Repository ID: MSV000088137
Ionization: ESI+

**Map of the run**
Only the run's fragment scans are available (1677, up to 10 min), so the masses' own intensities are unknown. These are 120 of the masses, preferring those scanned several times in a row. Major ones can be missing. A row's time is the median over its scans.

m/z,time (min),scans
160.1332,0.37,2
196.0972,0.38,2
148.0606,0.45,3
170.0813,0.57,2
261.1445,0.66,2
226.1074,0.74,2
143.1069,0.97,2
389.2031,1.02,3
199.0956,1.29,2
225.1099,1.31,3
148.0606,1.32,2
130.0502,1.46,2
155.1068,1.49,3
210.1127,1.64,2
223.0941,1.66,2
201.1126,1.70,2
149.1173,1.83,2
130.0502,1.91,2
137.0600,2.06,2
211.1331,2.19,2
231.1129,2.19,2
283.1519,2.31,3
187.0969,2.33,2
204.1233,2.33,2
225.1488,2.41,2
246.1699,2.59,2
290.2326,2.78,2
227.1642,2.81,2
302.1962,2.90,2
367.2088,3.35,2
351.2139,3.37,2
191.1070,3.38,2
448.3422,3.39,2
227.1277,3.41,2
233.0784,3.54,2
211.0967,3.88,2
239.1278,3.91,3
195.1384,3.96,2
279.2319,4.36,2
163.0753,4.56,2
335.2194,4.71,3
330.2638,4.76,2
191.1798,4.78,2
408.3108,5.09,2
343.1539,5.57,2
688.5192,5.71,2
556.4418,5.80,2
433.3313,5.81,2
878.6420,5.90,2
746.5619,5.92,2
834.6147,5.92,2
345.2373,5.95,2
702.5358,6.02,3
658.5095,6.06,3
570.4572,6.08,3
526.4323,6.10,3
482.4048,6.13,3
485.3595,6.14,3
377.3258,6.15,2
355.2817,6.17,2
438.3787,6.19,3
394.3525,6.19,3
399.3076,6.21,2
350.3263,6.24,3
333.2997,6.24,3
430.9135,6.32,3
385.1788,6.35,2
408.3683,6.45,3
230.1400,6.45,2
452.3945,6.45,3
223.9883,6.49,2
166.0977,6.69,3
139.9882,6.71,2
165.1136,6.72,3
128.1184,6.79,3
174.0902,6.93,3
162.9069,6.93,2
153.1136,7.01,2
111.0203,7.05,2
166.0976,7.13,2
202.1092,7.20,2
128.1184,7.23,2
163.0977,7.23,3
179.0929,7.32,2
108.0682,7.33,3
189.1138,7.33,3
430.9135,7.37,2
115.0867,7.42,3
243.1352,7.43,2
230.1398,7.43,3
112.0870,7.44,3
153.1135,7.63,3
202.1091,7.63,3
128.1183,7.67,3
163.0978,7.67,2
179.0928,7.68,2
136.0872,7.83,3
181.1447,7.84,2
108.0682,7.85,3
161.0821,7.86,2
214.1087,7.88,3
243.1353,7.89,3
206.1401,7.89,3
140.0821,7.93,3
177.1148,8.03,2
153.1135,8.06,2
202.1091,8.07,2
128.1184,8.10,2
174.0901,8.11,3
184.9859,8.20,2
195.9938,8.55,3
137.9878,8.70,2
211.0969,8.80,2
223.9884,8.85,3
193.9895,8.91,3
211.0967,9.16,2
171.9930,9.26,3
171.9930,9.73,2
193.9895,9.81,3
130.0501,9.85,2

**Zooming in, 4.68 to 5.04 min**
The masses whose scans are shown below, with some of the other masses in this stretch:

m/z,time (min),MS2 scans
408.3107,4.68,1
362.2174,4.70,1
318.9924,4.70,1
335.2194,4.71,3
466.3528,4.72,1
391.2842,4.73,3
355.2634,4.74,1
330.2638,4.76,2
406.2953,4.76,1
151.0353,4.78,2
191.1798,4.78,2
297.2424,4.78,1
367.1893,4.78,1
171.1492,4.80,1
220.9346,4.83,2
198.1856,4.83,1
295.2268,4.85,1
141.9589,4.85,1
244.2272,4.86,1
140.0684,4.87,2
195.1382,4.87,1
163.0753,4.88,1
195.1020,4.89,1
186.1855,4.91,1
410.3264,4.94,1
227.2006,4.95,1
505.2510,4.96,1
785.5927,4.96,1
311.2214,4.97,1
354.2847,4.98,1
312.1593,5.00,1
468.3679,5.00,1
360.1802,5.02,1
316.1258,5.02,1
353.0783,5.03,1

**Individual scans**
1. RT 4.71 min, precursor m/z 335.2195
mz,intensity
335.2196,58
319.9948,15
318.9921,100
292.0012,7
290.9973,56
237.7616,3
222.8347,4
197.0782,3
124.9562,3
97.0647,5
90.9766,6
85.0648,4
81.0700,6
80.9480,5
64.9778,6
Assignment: Tentative composition C18H32NaO4+. A better scan would help confirm this. Some main peaks are unassigned, so the spectrum may be mixed.

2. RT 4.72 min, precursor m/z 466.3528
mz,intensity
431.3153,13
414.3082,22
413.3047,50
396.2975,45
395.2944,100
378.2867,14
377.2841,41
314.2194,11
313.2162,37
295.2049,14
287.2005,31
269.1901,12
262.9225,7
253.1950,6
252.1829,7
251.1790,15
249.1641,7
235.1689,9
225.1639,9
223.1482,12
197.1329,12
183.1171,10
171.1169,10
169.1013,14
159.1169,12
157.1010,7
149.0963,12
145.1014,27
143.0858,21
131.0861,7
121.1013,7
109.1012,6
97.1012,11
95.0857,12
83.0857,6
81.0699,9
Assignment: Likely formula C27H44O5 ([M+NH4]+, ion C27H48NO5+). Likely class: Steroids and steroid derivatives.
Ranked candidates for C27H44O5 [M+NH4]+:
  3alpha,12alpha-Dihydroxy-7-oxo-5beta-cholestan-26-oic acid, CC(CCCC(C)C1CCC2C3C(=O)CC4CC(O)CCC4(C)C3CC(O)C12C)C(=O)O: 0.15
  CC1(C)CCC(C(C)(O)C2CCC3(O)C4=CCC5CC(O)C(O)CC5(C)C4CCC23C)O1: 0.04
  other: 0.81
Peak assignments:
  m/z 81.0699 C6H9+
  m/z 83.0857 C6H11+
  m/z 95.0857 C7H11+
  m/z 97.1012 C7H13+
  m/z 109.1012 C8H13+
  m/z 121.1013 C9H13+
  m/z 131.0861 C10H11+
  m/z 143.0858 C11H11+
  m/z 145.1014 C11H13+
  m/z 149.0963 C10H13O+
  m/z 157.1010 C12H13+
  m/z 159.1169 C12H15+
  m/z 169.1013 C13H13+
  m/z 171.1169 C13H15+
  m/z 183.1171 C14H15+
  m/z 197.1329 C15H17+
  m/z 223.1482 C17H19+
  m/z 225.1639 C17H21+
  m/z 235.1689 C15H23O2+
  m/z 249.1641 C19H21+
  m/z 251.1790 C19H23+
  m/z 253.1950 C19H25+
  m/z 377.2841 C27H37O+
  m/z 395.2944 C27H39O2+
  m/z 413.3047 C27H41O3+ loss of 2 H2O + NH3
  m/z 431.3153 C27H43O4+ loss of H2O + NH3

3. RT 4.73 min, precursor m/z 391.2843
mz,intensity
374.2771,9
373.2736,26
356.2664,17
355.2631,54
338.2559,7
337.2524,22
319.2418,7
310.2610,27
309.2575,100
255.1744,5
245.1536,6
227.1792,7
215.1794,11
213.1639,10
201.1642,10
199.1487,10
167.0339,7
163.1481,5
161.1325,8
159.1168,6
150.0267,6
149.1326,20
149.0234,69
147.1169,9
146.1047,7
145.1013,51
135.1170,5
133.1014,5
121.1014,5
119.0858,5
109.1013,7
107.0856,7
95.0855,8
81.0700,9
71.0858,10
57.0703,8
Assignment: Putatively 12-Ketolithocholic acid (C24H38O4, [M+H]+): CC(CCC(=O)O)C1CCC2C3CCC4CC(O)CCC4(C)C3CC(=O)C12C. (Lipids and lipid-like molecules / Steroids and steroid derivatives).
Peak assignments:
  m/z 81.0700 C6H9+
  m/z 95.0855 C7H11+
  m/z 107.0856 C8H11+
  m/z 109.1013 C8H13+
  m/z 119.0858 C9H11+
  m/z 121.1014 C9H13+
  m/z 133.1014 C10H13+
  m/z 135.1170 C10H15+
  m/z 145.1013 C11H13+
  m/z 147.1169 C11H15+
  m/z 149.1326 C11H17+
  m/z 159.1168 C12H15+
  m/z 161.1325 C12H17+
  m/z 163.1481 C12H19+
  m/z 199.1487 C15H19+
  m/z 201.1642 C15H21+
  m/z 213.1639 C16H21+
  m/z 215.1794 C16H23+
  m/z 227.1792 C17H23+
  m/z 245.1536 C16H21O2+
  m/z 309.2575 C23H33+
  m/z 319.2418 C24H31+
  m/z 337.2524 C24H33O+ loss of 3 H2O
  m/z 355.2631 C24H35O2+ loss of 2 H2O
  m/z 373.2736 C24H37O3+ loss of H2O

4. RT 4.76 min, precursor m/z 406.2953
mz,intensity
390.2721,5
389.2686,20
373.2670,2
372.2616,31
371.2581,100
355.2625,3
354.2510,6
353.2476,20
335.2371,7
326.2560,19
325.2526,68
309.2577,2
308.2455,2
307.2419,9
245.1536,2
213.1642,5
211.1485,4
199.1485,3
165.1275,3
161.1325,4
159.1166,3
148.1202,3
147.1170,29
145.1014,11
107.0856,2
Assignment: Likely formula C24H36O4 ([M+NH4]+, ion C24H40NO4+). Likely class: Steroids and steroid derivatives.
Ranked candidates for C24H36O4 [M+NH4]+:
  3,12-Diketocholanic acid, CC(CCC(=O)O)C1CCC2C3CCC4CC(=O)CCC4(C)C3CC(=O)C12C: 0.45
  3,7-Diketocholanic acid, CC(CCC(=O)O)C1CCC2C3C(=O)CC4CC(=O)CCC4(C)C3CCC12C: 0.07
  other: 0.48
Peak assignments:
  m/z 145.1014 C11H13+
  m/z 147.1170 C11H15+
  m/z 161.1325 C12H17+
  m/z 211.1485 C16H19+
  m/z 213.1642 C16H21+
  m/z 307.2419 C23H31+
  m/z 325.2526 C23H33O+
  m/z 335.2371 C24H31O+
  m/z 353.2476 C24H33O2+ loss of 2 H2O + NH3
  m/z 371.2581 C24H35O3+ loss of H2O + NH3
  m/z 389.2686 C24H37O4+ loss of NH3

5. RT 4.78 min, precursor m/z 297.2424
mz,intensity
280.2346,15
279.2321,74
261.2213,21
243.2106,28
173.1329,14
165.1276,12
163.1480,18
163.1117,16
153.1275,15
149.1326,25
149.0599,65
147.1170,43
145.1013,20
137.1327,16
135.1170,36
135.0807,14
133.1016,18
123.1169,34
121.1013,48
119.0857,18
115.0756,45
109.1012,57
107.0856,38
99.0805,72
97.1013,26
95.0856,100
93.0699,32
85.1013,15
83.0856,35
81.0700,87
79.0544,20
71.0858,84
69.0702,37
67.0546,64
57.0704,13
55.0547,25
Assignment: The ion is C18H33O3+.
Peak assignments:
  m/z 55.0547 C4H7+
  m/z 57.0704 C4H9+
  m/z 67.0546 C5H7+
  m/z 69.0702 C5H9+
  m/z 71.0858 C5H11+
  m/z 79.0544 C6H7+
  m/z 81.0700 C6H9+
  m/z 83.0856 C6H11+
  m/z 85.1013 C6H13+
  m/z 93.0699 C7H9+
  m/z 95.0856 C7H11+
  m/z 97.1013 C7H13+
  m/z 99.0805 C6H11O+
  m/z 107.0856 C8H11+
  m/z 109.1012 C8H13+
  m/z 115.0756 C6H11O2+
  m/z 119.0857 C9H11+
  m/z 121.1013 C9H13+
  m/z 123.1169 C9H15+
  m/z 133.1016 C10H13+
  m/z 135.0807 C9H11O+
  m/z 135.1170 C10H15+
  m/z 137.1327 C10H17+
  m/z 145.1013 C11H13+
  m/z 147.1170 C11H15+
  m/z 149.1326 C11H17+
  m/z 153.1275 C10H17O+
  m/z 163.1117 C11H15O+
  m/z 163.1480 C12H19+
  m/z 165.1276 C11H17O+
  m/z 243.2106 C18H27+ loss of 3 H2O
  m/z 261.2213 C18H29O+ loss of 2 H2O
  m/z 279.2321 C18H31O2+ loss of H2O

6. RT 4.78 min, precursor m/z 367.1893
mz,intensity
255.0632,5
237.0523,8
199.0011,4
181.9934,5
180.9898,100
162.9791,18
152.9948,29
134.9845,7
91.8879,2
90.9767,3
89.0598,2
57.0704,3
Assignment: Likely formula C16H31O7P ([M+H]+, ion C16H32O7P+). Likely class: Organic phosphonic acids and derivatives.
Ranked candidates for C16H31O7P [M+H]+:
  CCCCOC(=O)CC(C(=O)O)P(=O)(OCCCC)OCCCC (in silico): 0.07
  CCCCOC(=O)CC(C(=O)OCCCC)P(=O)(OCC)OCC (in silico): 0.05
  other: 0.88
Peak assignments:
  m/z 134.9845 C3H4O4P+
  m/z 152.9948 C3H6O5P+
  m/z 162.9791 C4H4O5P+
  m/z 180.9898 C4H6O6P+
  m/z 199.0011 C4H8O7P+
  m/z 237.0523 C8H14O6P+
  m/z 255.0632 C8H16O7P+

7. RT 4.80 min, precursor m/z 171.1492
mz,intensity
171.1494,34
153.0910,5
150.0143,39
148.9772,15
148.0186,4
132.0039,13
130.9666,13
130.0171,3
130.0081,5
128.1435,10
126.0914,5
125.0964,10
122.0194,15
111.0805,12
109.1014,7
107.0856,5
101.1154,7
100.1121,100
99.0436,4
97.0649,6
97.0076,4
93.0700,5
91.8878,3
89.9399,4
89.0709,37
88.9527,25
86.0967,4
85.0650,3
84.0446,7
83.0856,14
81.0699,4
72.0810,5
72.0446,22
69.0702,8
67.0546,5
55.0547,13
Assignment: Likely formula C9H18N2O ([M+H]+, ion C9H19N2O+).
Peak assignments:
  m/z 55.0547 C4H7+
  m/z 67.0546 C5H7+
  m/z 69.0702 C5H9+
  m/z 72.0446 C3H6NO+ loss of C6H13N
  m/z 72.0810 C4H10N+ loss of C5H9NO
  m/z 83.0856 C6H11+ loss of C3H8N2O
  m/z 84.0446 C4H6NO+ loss of C5H13N
  m/z 89.0709 C3H9N2O+ loss of C6H10
  m/z 93.0700 C7H9+
  m/z 97.0649 C6H9O+ loss of C3H10N2
  m/z 100.1121 C6H14N+ loss of C3H5NO
  m/z 107.0856 C8H11+
  m/z 109.1014 C8H13+ loss of CH6N2O
  m/z 111.0805 C7H11O+ loss of C2H8N2
  m/z 125.0964 C8H13O+ loss of CH6N2
  m/z 126.0914 C7H12NO+ loss of C2H7N
  m/z 128.1435 C8H18N+ loss of HNCO
  m/z 171.1494 precursor

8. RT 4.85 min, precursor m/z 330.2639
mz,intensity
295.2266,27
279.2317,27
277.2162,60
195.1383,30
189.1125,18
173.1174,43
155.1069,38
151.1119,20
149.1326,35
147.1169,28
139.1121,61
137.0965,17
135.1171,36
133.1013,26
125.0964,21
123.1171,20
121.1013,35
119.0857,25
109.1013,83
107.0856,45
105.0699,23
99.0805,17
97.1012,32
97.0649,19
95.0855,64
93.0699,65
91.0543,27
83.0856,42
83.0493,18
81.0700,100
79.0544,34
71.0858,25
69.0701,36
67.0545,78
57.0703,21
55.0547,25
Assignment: The ion is C18H36NO4+.
Peak assignments:
  m/z 55.0547 C4H7+
  m/z 57.0703 C4H9+
  m/z 67.0545 C5H7+
  m/z 69.0701 C5H9+
  m/z 71.0858 C5H11+
  m/z 79.0544 C6H7+
  m/z 81.0700 C6H9+
  m/z 83.0493 C5H7O+
  m/z 83.0856 C6H11+
  m/z 91.0543 C7H7+
  m/z 93.0699 C7H9+
  m/z 95.0855 C7H11+
  m/z 97.0649 C6H9O+
  m/z 97.1012 C7H13+
  m/z 99.0805 C6H11O+
  m/z 105.0699 C8H9+
  m/z 107.0856 C8H11+
  m/z 109.1013 C8H13+
  m/z 119.0857 C9H11+
  m/z 121.1013 C9H13+
  m/z 123.1171 C9H15+
  m/z 125.0964 C8H13O+
  m/z 133.1013 C10H13+
  m/z 135.1171 C10H15+
  m/z 137.0965 C9H13O+
  m/z 139.1121 C9H15O+
  m/z 147.1169 C11H15+
  m/z 149.1326 C11H17+
  m/z 151.1119 C10H15O+
  m/z 155.1069 C9H15O2+
  m/z 173.1174 C9H17O3+
  m/z 189.1125 C9H17O4+
  m/z 277.2162 C18H29O2+ loss of 2 H2O + NH3
  m/z 295.2266 C18H31O3+ loss of H2O + NH3

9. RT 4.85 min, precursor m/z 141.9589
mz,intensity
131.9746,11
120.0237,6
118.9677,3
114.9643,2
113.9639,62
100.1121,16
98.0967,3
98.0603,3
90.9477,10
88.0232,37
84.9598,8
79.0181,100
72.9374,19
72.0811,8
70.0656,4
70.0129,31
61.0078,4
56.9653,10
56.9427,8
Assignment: Reads as iron adduct ion (FeC3H4NO2+). A better scan would help confirm this.

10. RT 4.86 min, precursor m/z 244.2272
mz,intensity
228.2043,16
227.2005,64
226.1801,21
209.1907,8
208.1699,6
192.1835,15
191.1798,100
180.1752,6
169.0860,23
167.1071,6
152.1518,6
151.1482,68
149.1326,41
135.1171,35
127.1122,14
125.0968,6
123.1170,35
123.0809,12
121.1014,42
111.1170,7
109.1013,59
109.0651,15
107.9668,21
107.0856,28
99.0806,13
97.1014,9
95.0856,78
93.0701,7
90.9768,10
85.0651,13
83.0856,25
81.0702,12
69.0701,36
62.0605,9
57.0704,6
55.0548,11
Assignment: The ion is C14H30NO2+.
Peak assignments:
  m/z 55.0548 C4H7+
  m/z 57.0704 C4H9+
  m/z 69.0701 C5H9+
  m/z 81.0702 C6H9+
  m/z 83.0856 C6H11+
  m/z 85.0651 C5H9O+
  m/z 93.0701 C7H9+
  m/z 95.0856 C7H11+
  m/z 97.1014 C7H13+
  m/z 99.0806 C6H11O+
  m/z 107.0856 C8H11+
  m/z 109.0651 C7H9O+
  m/z 109.1013 C8H13+
  m/z 111.1170 C8H15+
  m/z 121.1014 C9H13+
  m/z 123.0809 C8H11O+
  m/z 123.1170 C9H15+
  m/z 125.0968 C8H13O+
  m/z 127.1122 C8H15O+
  m/z 149.1326 C11H17+
  m/z 151.1482 C11H19+
  m/z 180.1752 C12H22N+
  m/z 191.1798 C14H23+ loss of 2 H2O + NH3
  m/z 209.1907 C14H25O+ loss of H2O + NH3
  m/z 227.2005 C14H27O2+ loss of NH3

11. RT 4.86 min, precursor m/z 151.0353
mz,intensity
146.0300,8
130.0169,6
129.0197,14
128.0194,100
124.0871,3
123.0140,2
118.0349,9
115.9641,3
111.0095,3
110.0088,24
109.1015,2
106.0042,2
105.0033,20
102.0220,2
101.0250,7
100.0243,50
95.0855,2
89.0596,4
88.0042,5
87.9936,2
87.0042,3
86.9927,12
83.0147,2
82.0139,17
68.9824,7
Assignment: Reads as magnesium adduct ion (MgC5H7N2O2+).

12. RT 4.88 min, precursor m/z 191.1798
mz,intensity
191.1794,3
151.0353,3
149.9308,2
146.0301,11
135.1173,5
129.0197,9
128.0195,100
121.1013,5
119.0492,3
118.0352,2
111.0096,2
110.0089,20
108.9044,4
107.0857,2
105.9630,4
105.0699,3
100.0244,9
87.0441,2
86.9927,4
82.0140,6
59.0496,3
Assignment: Tentative composition C14H23+. A better scan would help confirm this. Some main peaks are unassigned, so the spectrum may be mixed.

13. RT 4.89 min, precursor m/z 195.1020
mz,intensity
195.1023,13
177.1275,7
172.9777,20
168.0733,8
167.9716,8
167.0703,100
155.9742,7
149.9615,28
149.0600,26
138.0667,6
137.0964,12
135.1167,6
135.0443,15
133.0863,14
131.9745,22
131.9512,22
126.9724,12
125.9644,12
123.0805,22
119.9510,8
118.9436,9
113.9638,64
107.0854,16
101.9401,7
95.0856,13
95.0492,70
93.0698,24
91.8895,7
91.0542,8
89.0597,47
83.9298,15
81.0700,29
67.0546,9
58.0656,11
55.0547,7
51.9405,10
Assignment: Likely formula C11H14O3 ([M+H]+, ion C11H15O3+).
Ranked candidates for C11H14O3 [M+H]+:
  Ethyl 4-ethoxybenzoate, CCOC(=O)c1ccc(OCC)cc1: 0.46
  other: 0.54
Peak assignments:
  m/z 55.0547 C4H7+
  m/z 67.0546 C5H7+
  m/z 81.0700 C6H9+
  m/z 91.0542 C7H7+
  m/z 93.0698 C7H9+
  m/z 95.0492 C6H7O+
  m/z 95.0856 C7H11+
  m/z 107.0854 C8H11+ loss of C3H4O3
  m/z 123.0805 C8H11O+ loss of C3H4O2
  m/z 135.0443 C8H7O2+ loss of C3H8O
  m/z 137.0964 C9H13O+ loss of C2H2O2
  m/z 149.0600 C9H9O2+ loss of C2H6O
  m/z 167.0703 C9H11O3+ loss of C2H4
  m/z 195.1023 precursor

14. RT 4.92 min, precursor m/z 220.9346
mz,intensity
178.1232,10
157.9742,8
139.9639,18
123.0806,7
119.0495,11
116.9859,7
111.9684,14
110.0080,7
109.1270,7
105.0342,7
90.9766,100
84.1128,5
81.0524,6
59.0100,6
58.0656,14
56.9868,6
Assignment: Likely inorganic or metal-containing ion.

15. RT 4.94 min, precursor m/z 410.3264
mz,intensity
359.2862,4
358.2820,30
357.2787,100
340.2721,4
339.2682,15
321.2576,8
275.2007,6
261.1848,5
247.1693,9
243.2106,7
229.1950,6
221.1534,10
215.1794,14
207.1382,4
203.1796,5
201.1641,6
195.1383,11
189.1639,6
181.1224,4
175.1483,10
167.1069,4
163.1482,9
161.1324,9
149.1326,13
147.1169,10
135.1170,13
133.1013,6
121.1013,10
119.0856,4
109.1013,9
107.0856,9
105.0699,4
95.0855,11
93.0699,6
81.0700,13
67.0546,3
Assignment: Deoxycholic acid, C24H40O4, [M+NH4]+, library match (level 2). SMILES CC(CCC(=O)O)C1CCC2C3CCC4CC(O)CCC4(C)C3CC(O)C12C Could also be ChenoDeoxyCholic acid (CC(CCC(=O)O)C1CCC2C3C(O)CC4CC(O)CCC4(C)C3CCC12C). Compound class: Lipids and lipid-like molecules / Steroids and steroid derivatives.
Peak assignments:
  m/z 67.0546 C5H7+
  m/z 81.0700 C6H9+
  m/z 93.0699 C7H9+
  m/z 95.0855 C7H11+
  m/z 105.0699 C8H9+
  m/z 107.0856 C8H11+
  m/z 109.1013 C8H13+
  m/z 119.0856 C9H11+
  m/z 121.1013 C9H13+
  m/z 133.1013 C10H13+
  m/z 135.1170 C10H15+
  m/z 147.1169 C11H15+
  m/z 149.1326 C11H17+
  m/z 161.1324 C12H17+
  m/z 163.1482 C12H19+
  m/z 175.1483 C13H19+
  m/z 181.1224 C11H17O2+
  m/z 189.1639 C14H21+
  m/z 195.1383 C12H19O2+
  m/z 201.1641 C15H21+
  m/z 215.1794 C16H23+
  m/z 221.1534 C14H21O2+
  m/z 321.2576 C24H33+
  m/z 339.2682 C24H35O+
  m/z 357.2787 C24H37O2+ loss of 2 H2O + NH3

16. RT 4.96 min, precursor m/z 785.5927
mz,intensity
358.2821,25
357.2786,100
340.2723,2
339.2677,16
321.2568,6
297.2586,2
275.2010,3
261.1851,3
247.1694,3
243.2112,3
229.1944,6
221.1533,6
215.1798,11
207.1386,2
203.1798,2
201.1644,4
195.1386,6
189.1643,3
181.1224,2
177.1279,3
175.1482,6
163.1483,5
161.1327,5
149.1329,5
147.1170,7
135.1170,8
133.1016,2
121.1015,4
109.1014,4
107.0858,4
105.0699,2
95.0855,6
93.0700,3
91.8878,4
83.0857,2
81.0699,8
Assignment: Appears at about the same time as scan 15, and together they fit one molecule, C24H40O4, as [M+NH4]+ there and [2M+H]+ here. The ion is then C48H81O8+.
Peak assignments:
  m/z 81.0699 C6H9+
  m/z 95.0855 C7H11+
  m/z 107.0858 C8H11+
  m/z 121.1015 C9H13+
  m/z 135.1170 C10H15+
  m/z 147.1170 C11H15+
  m/z 149.1329 C11H17+
  m/z 161.1327 C12H17+
  m/z 163.1483 C12H19+
  m/z 175.1482 C13H19+
  m/z 195.1386 C12H19O2+
  m/z 201.1644 C15H21+
  m/z 215.1798 C16H23+
  m/z 221.1533 C14H21O2+
  m/z 229.1944 C17H25+
  m/z 339.2677 C24H35O+
  m/z 357.2786 C24H37O2+

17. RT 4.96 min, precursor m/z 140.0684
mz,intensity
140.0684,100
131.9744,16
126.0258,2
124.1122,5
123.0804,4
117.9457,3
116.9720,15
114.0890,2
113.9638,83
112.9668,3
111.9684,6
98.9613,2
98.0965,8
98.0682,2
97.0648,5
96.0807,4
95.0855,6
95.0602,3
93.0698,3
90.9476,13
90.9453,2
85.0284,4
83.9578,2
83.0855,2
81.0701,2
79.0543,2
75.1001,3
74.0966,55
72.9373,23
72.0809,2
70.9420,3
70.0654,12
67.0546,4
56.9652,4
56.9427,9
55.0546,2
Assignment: Fragments with one fitting formula: 70.0654 C4H8N+.

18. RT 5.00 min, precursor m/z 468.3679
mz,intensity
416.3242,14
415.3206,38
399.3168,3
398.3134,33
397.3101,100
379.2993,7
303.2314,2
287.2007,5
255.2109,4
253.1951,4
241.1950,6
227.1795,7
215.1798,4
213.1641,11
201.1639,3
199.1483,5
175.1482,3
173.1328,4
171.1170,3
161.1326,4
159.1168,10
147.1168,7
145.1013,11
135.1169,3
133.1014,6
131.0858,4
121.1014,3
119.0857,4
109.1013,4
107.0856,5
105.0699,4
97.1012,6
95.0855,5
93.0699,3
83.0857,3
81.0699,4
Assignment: Level 2: trihydroxycholestanoic acid | C27H46O5 | [M+NH4]+ | OC1CCC2(C)C(C1)CC(O)C1C2CC(O)C2(C)C(C(C)CCCC(C)C(=O)O)CCC12. Belongs to Steroids and steroid derivatives.
Peak assignments:
  m/z 81.0699 C6H9+
  m/z 93.0699 C7H9+
  m/z 95.0855 C7H11+
  m/z 97.1012 C7H13+
  m/z 105.0699 C8H9+
  m/z 107.0856 C8H11+
  m/z 109.1013 C8H13+
  m/z 119.0857 C9H11+
  m/z 121.1014 C9H13+
  m/z 131.0858 C10H11+
  m/z 133.1014 C10H13+
  m/z 135.1169 C10H15+
  m/z 145.1013 C11H13+
  m/z 147.1168 C11H15+
  m/z 159.1168 C12H15+
  m/z 161.1326 C12H17+
  m/z 171.1170 C13H15+
  m/z 173.1328 C13H17+
  m/z 199.1483 C15H19+
  m/z 201.1639 C15H21+
  m/z 213.1641 C16H21+
  m/z 215.1798 C16H23+
  m/z 227.1795 C17H23+
  m/z 241.1950 C18H25+
  m/z 253.1951 C19H25+
  m/z 255.2109 C19H27+
  m/z 379.2993 C27H39O+
  m/z 397.3101 C27H41O2+
  m/z 415.3206 C27H43O3+ loss of 2 H2O + NH3

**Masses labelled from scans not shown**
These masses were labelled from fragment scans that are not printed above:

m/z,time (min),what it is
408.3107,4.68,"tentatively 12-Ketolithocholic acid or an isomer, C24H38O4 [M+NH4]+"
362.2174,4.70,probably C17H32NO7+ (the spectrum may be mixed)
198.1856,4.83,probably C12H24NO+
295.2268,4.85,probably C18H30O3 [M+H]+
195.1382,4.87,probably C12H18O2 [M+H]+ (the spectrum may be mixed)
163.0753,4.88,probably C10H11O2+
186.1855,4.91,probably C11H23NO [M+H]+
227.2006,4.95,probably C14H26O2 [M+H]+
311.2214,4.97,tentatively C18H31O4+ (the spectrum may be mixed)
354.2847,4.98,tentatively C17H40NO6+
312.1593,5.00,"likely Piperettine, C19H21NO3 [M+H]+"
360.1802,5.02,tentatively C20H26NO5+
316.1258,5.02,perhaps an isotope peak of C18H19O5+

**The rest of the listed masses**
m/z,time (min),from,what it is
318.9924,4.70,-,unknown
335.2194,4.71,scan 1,tentatively C18H32NaO4+ (the spectrum may be mixed)
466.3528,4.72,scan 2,probably C27H44O5 [M+NH4]+
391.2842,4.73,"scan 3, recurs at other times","putatively 12-Ketolithocholic acid, C24H38O4 [M+H]+ (perhaps background, or a peak's tail)"
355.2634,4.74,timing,probably [M+H-2H2O]+ of the molecule that gives 408.3107 (tentatively 12-Ketolithocholic acid or an isomer)
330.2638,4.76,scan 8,C18H36NO4+
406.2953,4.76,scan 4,probably C24H36O4 [M+NH4]+
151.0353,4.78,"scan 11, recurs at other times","probably a magnesium adduct ion (perhaps background, or a peak's tail)"
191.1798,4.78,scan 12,tentatively C14H23+ (the spectrum may be mixed)
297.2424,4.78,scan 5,C18H33O3+
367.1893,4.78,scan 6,probably C16H31O7P [M+H]+
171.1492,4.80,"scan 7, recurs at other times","probably C9H18N2O [M+H]+ (perhaps background, or a peak's tail)"
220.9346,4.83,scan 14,probably an inorganic or metal-containing ion
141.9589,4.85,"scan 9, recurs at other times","probably an iron adduct ion (perhaps background, or a peak's tail)"
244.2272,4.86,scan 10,C14H30NO2+
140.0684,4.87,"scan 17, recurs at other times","unknown (perhaps background, or a peak's tail)"
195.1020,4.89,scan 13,probably C11H14O3 [M+H]+
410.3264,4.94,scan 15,"putatively Deoxycholic acid or an isomer, C24H40O4 [M+NH4]+"
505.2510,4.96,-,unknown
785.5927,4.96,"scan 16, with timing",probably [2M+H]+ of the molecule that gives 410.3264 (putatively Deoxycholic acid or an isomer)
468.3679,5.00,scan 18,"putatively trihydroxycholestanoic acid, C27H46O5 [M+NH4]+"
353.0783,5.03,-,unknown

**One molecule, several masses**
- At 4.68 min, 2 masses probably come from one molecule, tentatively 12-Ketolithocholic acid or an isomer (C24H38O4): 408.3107 [M+NH4]+ and 355.2634 [M+H-2H2O]+.
- At 4.94 min, 2 masses probably come from one molecule, putatively Deoxycholic acid or an isomer (C24H40O4): 410.3264 [M+NH4]+ and 785.5927 [2M+H]+.